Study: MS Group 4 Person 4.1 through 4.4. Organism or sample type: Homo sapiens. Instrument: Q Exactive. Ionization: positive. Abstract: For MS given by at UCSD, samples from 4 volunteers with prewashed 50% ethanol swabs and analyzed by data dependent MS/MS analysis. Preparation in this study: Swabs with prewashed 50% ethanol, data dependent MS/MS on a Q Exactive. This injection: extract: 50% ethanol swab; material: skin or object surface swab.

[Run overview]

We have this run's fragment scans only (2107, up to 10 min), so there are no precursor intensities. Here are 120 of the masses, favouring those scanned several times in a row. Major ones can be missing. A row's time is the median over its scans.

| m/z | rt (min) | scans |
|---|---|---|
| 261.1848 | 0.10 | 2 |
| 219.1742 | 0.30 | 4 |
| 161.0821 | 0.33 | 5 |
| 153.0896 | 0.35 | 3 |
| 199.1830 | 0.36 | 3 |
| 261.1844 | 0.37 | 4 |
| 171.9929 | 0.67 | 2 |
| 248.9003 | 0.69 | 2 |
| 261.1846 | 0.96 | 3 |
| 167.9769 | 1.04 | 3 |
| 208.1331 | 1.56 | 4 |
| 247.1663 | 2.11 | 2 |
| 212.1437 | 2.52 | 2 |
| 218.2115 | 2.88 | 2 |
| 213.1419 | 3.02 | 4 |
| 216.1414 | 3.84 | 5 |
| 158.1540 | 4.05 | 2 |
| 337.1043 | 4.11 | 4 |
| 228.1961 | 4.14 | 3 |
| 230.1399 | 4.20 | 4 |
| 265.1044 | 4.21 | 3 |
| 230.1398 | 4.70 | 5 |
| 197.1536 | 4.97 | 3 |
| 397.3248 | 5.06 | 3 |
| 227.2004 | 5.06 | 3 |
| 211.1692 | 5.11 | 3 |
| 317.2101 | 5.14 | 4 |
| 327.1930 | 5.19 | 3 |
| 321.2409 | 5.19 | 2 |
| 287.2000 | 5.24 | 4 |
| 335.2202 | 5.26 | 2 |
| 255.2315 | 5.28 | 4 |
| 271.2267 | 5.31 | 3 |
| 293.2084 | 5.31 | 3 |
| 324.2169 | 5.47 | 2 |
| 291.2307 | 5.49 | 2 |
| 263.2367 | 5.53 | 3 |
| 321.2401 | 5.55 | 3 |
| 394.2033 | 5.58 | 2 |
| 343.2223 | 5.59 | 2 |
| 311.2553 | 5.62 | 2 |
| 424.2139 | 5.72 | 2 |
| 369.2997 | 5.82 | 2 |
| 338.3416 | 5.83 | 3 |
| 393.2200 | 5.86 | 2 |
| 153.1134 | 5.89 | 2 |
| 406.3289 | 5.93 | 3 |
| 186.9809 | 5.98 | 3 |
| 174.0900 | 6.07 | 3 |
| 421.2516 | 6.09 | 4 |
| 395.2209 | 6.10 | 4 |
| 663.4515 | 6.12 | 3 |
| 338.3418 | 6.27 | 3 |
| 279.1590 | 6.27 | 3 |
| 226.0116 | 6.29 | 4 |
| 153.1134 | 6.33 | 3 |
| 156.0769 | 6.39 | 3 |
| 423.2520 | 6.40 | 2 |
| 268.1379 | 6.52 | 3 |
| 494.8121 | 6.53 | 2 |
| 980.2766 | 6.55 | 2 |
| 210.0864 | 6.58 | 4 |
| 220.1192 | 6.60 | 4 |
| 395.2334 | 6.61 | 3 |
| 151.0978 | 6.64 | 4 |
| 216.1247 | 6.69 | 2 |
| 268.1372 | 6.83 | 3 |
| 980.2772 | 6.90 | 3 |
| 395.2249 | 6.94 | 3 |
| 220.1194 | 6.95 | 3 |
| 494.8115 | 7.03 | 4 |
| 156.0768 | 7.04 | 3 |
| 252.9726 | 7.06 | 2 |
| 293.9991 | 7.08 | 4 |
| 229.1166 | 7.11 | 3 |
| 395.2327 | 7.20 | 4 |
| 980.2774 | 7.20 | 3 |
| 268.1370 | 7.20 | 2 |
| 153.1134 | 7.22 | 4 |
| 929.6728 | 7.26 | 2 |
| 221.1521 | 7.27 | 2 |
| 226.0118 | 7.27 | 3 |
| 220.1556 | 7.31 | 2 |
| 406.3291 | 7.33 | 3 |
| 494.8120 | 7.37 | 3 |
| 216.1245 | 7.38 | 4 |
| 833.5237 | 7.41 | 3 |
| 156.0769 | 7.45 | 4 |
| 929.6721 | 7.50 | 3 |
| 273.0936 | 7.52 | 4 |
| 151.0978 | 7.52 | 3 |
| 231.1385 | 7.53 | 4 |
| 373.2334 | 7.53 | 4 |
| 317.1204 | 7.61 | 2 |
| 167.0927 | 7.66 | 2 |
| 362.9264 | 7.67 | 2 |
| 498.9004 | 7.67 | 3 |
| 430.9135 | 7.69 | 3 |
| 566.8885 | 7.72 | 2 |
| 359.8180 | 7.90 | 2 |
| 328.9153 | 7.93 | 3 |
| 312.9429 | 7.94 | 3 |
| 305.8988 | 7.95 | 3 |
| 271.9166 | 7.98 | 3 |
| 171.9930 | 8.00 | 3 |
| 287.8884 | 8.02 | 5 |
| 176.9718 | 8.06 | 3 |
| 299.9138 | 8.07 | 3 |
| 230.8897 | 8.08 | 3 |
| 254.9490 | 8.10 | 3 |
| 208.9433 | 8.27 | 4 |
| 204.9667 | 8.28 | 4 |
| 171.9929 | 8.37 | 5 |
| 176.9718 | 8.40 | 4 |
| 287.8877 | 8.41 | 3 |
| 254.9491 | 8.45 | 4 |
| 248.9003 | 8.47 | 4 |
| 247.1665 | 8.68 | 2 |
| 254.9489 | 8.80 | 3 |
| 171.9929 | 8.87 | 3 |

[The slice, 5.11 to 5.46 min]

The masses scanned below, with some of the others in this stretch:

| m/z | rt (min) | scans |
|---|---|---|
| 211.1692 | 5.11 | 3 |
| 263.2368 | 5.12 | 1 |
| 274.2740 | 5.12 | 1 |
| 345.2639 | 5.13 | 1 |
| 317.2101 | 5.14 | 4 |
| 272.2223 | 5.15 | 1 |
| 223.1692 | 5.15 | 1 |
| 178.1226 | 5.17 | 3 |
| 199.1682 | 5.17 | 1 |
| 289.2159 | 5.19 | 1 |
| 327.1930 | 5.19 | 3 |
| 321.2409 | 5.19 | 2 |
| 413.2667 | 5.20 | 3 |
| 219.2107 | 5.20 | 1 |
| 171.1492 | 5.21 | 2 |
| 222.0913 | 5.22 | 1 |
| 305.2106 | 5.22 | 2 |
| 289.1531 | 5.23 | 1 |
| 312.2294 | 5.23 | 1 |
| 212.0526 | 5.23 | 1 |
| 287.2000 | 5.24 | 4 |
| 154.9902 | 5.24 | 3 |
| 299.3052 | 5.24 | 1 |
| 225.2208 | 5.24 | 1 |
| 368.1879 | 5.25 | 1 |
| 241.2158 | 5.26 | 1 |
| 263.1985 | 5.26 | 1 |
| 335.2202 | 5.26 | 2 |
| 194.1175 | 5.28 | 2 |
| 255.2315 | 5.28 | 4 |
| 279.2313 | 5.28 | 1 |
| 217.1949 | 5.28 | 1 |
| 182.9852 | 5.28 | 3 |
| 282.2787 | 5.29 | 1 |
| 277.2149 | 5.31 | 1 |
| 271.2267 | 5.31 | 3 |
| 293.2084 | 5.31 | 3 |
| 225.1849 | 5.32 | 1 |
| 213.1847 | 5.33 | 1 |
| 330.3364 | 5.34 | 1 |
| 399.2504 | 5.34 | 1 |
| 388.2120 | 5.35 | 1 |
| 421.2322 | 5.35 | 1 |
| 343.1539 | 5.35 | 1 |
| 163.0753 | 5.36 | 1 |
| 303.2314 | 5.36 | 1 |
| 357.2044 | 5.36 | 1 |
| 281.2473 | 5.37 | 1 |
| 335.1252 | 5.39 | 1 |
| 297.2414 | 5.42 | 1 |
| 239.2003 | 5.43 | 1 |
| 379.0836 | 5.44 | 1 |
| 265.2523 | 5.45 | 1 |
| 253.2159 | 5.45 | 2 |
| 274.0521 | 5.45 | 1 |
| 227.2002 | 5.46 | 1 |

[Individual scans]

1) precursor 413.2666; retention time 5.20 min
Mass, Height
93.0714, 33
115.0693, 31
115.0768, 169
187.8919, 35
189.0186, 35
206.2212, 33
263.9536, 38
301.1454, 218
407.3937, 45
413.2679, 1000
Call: Best ion formula, uncertain: C24H38NaO4+.

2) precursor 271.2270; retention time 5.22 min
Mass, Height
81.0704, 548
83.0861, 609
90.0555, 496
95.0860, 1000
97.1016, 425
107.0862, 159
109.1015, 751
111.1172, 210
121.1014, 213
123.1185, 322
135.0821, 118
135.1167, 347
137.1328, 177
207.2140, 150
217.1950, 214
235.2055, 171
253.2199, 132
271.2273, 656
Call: Ion C16H31O3+, likely [M+H]+ of C16H30O3; structure open. Confidence 0.89.
Fragment ions: 271.2273 = precursor; 235.2055 = C16H27O+ (loss of 2 H2O); 217.1950 = C16H25+ (loss of 3 H2O); 137.1328 = C10H17+ (loss of C6H14O3); 135.1167 = C10H15+; 121.1014 = C9H13+; 111.1172 = C8H15+ (loss of C8H16O3); 109.1015 = C8H13+ (loss of C8H18O3); 107.0862 = C8H11+; 97.1016 = C7H13+ (loss of C9H18O3); 95.0860 = C7H11+ (loss of C9H20O3); 83.0861 = C6H11+ (loss of C10H20O3); 81.0704 = C6H9+ (loss of C10H22O3)

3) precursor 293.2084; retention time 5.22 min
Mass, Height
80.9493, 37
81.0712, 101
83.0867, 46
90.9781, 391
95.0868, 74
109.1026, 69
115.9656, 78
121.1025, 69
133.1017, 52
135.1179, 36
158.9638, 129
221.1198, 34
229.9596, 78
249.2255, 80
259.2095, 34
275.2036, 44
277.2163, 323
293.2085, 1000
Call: Comes out with scan 2, and the two masses fit one molecule, C16H30O3, as [M+H]+ there and [M+Na]+ here. So this ion is probably C16H30NaO3+.

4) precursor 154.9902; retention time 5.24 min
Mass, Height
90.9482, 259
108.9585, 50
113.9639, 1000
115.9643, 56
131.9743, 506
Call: Reads as inorganic or metal-containing ion. Confidence 0.80.

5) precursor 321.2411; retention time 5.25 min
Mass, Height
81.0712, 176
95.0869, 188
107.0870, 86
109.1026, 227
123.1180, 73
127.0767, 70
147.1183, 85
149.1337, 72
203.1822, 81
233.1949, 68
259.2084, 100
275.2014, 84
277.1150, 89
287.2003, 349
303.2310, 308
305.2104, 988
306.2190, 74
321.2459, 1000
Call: Neutral losses: H2O to 303.2310.

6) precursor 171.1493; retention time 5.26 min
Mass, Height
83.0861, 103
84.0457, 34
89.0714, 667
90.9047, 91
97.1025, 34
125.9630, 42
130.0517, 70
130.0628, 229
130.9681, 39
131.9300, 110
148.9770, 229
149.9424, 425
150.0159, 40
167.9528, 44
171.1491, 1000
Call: Ion C9H19N2O+, likely [M+H]+ of C9H18N2O; structure open.

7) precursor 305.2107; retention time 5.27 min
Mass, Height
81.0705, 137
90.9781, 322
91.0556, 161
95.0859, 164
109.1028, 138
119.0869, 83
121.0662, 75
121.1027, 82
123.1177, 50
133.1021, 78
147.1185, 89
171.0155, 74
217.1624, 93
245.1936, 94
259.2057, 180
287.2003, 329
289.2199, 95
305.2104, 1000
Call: Best ion formula, uncertain: C19H29O3+.

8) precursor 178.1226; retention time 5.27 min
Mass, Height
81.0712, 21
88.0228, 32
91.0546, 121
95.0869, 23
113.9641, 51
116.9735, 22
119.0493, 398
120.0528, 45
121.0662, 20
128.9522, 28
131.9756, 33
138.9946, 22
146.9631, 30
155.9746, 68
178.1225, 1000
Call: Composition C11H16NO+; not identified further. This scan alone may not settle the call. Confidence 0.97.
Fragment ions: 178.1225 = precursor; 119.0493 = C8H7O+ (loss of C3H9N); 91.0546 = C7H7+ (loss of C4H9NO)

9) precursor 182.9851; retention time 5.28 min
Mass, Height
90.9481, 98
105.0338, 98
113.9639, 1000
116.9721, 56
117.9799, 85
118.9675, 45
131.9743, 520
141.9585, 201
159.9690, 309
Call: Reads as inorganic or metal-containing ion. Confidence 0.80.

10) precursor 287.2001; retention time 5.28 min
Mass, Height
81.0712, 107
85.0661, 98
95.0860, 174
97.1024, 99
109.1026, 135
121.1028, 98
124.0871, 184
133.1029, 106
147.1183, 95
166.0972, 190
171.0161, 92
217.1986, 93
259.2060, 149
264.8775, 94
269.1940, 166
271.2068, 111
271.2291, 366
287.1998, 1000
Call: Composition C19H27O2+; not identified further. Another ion of the same compound would help confirm this.

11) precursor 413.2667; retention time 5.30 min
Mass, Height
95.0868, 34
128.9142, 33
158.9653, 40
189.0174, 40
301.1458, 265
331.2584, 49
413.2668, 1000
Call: Tentatively Dioctyl Phthalate, CCCCCCCCOC(=O)c1ccccc1C(=O)OCCCCCCCC or a related isomer (C24H38O4, [M+Na]+).

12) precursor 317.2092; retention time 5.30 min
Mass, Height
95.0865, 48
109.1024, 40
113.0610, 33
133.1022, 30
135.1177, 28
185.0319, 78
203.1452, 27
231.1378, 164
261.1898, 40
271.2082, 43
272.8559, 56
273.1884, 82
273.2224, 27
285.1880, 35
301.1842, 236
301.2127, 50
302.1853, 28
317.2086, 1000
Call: Best ion formula, uncertain: C18H30NaO3+. This scan alone may not settle the call.

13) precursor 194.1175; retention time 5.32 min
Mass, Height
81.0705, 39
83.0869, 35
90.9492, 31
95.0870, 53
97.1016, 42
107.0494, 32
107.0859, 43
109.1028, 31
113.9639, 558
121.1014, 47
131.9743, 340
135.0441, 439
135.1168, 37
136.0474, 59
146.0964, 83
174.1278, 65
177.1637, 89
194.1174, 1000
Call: Composition C11H16NO2+; not identified further. This scan alone may not settle the call.

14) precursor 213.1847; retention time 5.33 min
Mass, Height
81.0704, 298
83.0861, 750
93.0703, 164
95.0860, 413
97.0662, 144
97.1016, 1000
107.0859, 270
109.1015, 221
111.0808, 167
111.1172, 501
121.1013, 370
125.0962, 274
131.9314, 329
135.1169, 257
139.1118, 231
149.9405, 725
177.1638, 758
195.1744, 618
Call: Tentatively delta-Tridecalactone, CCCCCCCCC1CCCC(=O)O1 or a related isomer (C13H24O2, [M+H]+). Confidence 0.59. Likely class: Lactones.
Fragment ions: 195.1744 = C13H23O+ (loss of H2O); 177.1638 = C13H21+ (loss of 2 H2O); 139.1118 = C9H15O+ (loss of C4H10O); 135.1169 = C10H15+; 125.0962 = C8H13O+ (loss of C5H12O); 111.1172 = C8H15+ (loss of C5H10O2); 111.0808 = C7H11O+ (loss of C6H14O); 109.1015 = C8H13+ (loss of C5H12O2); 107.0859 = C8H11+; 97.1016 = C7H13+ (loss of C6H12O2); 95.0860 = C7H11+ (loss of C6H14O2); 93.0703 = C7H9+; 83.0861 = C6H11+ (loss of C7H14O2); 81.0704 = C6H9+ (loss of C7H16O2)

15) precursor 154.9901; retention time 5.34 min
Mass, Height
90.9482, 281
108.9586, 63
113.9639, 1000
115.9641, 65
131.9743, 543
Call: Reads as inorganic or metal-containing ion. Confidence 0.80.

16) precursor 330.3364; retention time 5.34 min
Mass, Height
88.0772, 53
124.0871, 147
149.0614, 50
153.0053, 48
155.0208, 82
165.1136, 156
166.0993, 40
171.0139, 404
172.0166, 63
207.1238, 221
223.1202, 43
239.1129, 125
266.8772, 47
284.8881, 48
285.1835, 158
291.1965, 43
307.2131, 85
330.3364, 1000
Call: Best ion formula, uncertain: C20H44NO2+. This scan alone may not settle the call.

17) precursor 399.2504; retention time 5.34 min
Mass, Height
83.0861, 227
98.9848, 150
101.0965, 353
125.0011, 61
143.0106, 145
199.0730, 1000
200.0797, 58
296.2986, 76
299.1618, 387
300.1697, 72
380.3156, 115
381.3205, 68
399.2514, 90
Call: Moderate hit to Tri(butoxyethyl)phosphate, CCCCOCCOP(=O)(OCCOCCCC)OCCOCCCC; C18H39O7P as [M+H]+. The formula is firmer than the structure.
Fragment ions: 399.2514 = precursor; 299.1618 = C12H28O6P+ (loss of C6H12O); 199.0730 = C6H16O5P+; 143.0106 = C2H8O5P+; 125.0011 = C2H6O4P+; 101.0965 = C6H13O+; 98.9848 = H4O4P+; 83.0861 = C6H11+

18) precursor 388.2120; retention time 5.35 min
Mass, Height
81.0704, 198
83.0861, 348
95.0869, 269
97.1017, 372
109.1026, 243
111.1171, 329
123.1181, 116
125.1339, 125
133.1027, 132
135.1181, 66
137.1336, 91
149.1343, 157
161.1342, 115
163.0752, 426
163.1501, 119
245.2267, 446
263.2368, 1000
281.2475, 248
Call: Composition C22H30NO5+; not identified further. This scan alone may not settle the call.

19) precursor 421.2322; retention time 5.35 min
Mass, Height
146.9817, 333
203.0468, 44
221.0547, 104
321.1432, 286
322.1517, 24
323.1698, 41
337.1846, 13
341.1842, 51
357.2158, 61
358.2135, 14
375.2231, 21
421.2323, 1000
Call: Comes out with scan 17, and the two masses fit one molecule, C18H39O7P, as [M+H]+ there and [M+Na]+ here. Tentatively Tri(butoxyethyl)phosphate, CCCCOCCOP(=O)(OCCOCCCC)OCCOCCCC (C18H39O7P, [M+Na]+). Confidence 0.70. Likely class: Organic phosphoric acids and derivatives.
Structure candidates for C18H39O7P [M+Na]+, most likely first: Tri(butoxyethyl)phosphate, CCCCOCCOP(=O)(OCCOCCCC)OCCOCCCC 0.74; not listed 0.26
Fragment ions: 421.2323 = precursor; 321.1432 = C12H27NaO6P+ (loss of C6H12O); 221.0547 = C6H15NaO5P+; 146.9817 = C2H5NaO4P+

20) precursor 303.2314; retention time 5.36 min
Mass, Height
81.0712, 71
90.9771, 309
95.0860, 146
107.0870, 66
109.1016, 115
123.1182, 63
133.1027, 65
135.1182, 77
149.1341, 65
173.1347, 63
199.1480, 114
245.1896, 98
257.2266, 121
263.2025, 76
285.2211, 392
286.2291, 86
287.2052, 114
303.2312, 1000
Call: Composition C20H31O2+; not identified further.

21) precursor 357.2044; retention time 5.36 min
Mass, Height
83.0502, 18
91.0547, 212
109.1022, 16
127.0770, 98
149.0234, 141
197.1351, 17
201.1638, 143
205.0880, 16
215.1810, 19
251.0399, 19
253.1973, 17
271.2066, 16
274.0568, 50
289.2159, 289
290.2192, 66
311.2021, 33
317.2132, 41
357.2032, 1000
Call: Low-mass fragments fit 109.1022 C8H13+, 91.0547 C7H7+. Formula candidates: C22H29O4+, score 0.45.

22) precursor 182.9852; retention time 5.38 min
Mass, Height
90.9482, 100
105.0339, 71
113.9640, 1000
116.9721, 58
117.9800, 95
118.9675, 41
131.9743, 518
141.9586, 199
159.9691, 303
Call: Reads as inorganic or metal-containing ion. Confidence 0.80.

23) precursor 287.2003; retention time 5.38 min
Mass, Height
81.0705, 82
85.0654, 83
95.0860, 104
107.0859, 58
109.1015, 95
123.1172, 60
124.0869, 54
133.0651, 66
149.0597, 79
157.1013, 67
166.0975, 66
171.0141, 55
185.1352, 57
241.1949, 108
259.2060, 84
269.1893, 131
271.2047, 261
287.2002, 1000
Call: Composition C19H27O2+; not identified further. Another ion of the same compound would help confirm this.

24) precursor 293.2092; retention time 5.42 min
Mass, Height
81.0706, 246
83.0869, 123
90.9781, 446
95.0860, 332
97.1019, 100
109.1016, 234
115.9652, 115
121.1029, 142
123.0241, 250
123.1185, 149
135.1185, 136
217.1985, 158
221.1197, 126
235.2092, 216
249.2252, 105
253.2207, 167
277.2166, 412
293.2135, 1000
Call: This mass peaks at the same time as that of scan 2, and the two masses fit one molecule, C16H30O3, as [M+H]+ there and [M+Na]+ here. Without that clue: Low-mass fragments fit 109.1016 C8H13+, 97.1019 C7H13+, 95.0860 C7H11+, 81.0706 C6H9+.

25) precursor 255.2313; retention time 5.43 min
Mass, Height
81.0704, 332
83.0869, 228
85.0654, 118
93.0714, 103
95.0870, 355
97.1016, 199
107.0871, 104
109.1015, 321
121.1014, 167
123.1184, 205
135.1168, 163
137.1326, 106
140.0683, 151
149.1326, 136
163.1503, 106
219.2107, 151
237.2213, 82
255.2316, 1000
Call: Composition C16H31O2+; not identified further.

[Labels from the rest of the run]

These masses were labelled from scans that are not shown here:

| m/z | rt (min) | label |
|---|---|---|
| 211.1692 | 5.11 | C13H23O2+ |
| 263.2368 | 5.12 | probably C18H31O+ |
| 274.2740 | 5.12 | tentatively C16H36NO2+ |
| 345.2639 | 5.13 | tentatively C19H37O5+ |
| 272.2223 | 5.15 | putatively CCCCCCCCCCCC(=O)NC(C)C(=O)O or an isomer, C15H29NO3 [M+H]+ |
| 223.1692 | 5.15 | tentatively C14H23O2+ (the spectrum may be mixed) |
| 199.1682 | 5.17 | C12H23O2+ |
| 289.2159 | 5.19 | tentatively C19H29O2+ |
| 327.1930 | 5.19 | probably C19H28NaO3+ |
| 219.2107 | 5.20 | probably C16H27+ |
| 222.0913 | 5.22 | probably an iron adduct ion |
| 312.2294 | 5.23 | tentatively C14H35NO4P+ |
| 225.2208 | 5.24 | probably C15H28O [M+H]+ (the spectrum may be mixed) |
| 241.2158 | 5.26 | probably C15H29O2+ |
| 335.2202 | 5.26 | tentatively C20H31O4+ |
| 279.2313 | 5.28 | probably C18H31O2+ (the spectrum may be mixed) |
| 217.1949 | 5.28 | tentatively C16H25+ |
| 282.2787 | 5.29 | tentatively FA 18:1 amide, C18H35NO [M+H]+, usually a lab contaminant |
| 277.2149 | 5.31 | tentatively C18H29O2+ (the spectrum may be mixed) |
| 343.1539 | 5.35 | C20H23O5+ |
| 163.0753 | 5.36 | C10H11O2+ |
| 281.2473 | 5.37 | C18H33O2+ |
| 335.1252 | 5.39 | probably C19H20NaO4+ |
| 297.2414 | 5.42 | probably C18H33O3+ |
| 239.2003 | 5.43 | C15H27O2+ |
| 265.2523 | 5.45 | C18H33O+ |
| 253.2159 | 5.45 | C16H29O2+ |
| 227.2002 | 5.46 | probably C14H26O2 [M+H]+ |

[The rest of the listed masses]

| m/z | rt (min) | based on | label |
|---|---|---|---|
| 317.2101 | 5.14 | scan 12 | tentatively C18H30NaO3+ |
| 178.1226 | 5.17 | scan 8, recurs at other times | probably C11H16NO+ (perhaps background, or a peak's tail) |
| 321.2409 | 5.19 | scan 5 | not assigned |
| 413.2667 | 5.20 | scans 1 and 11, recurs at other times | tentatively Dioctyl Phthalate or an isomer, C24H38O4 [M+Na]+, usually a lab contaminant (perhaps background, or a peak's tail) |
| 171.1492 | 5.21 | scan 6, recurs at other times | probably C9H18N2O [M+H]+ (perhaps background, or a peak's tail) |
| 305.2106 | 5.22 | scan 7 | tentatively C19H29O3+ |
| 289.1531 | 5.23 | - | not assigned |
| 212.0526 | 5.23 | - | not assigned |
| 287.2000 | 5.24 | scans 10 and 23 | probably C19H27O2+ |
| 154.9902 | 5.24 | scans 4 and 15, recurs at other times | probably an inorganic or metal-containing ion (perhaps background, or a peak's tail) |
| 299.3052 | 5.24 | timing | probably [M+NH4]+ of the molecule that gives 282.2787 (tentatively FA 18:1 amide), usually a lab contaminant |
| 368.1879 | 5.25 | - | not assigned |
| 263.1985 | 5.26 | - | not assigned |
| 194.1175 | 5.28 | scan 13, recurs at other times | probably C11H16NO2+ (perhaps background, or a peak's tail) |
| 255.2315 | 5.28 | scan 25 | probably C16H31O2+ |
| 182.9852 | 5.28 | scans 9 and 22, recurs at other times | probably an inorganic or metal-containing ion (perhaps background, or a peak's tail) |
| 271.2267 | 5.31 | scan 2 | probably C16H30O3 [M+H]+ |
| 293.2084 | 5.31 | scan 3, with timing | probably [M+Na]+ of the molecule that gives 271.2267 (C16H30O3) |
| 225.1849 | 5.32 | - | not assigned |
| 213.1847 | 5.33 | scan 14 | tentatively delta-Tridecalactone or an isomer, C13H24O2 [M+H]+ |
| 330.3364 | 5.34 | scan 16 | tentatively C20H44NO2+ |
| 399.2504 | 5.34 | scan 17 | tentatively Tri(butoxyethyl)phosphate or an isomer, C18H39O7P [M+H]+, usually a lab contaminant |
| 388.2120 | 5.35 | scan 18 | probably C22H30NO5+ |
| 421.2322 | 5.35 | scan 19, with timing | probably [M+Na]+ of the molecule that gives 399.2504 (tentatively Tri(butoxyethyl)phosphate or an isomer), usually a lab contaminant |
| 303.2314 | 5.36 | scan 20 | probably C20H31O2+ |
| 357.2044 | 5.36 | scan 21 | not assigned |
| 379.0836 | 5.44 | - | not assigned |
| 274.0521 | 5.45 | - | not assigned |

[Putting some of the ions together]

- At 5.29 min, 2 masses probably come from one molecule, tentatively FA 18:1 amide (C18H35NO), usually a lab contaminant: 282.2787 [M+H]+ and 299.3052 [M+NH4]+.
- At 5.31 min, 2 masses probably come from one molecule, C16H30O3: 271.2267 [M+H]+ and 293.2084 [M+Na]+.
- At 5.34 min, 2 masses probably come from one molecule, tentatively Tri(butoxyethyl)phosphate or an isomer (C18H39O7P), usually a lab contaminant: 399.2504 [M+H]+ and 421.2322 [M+Na]+.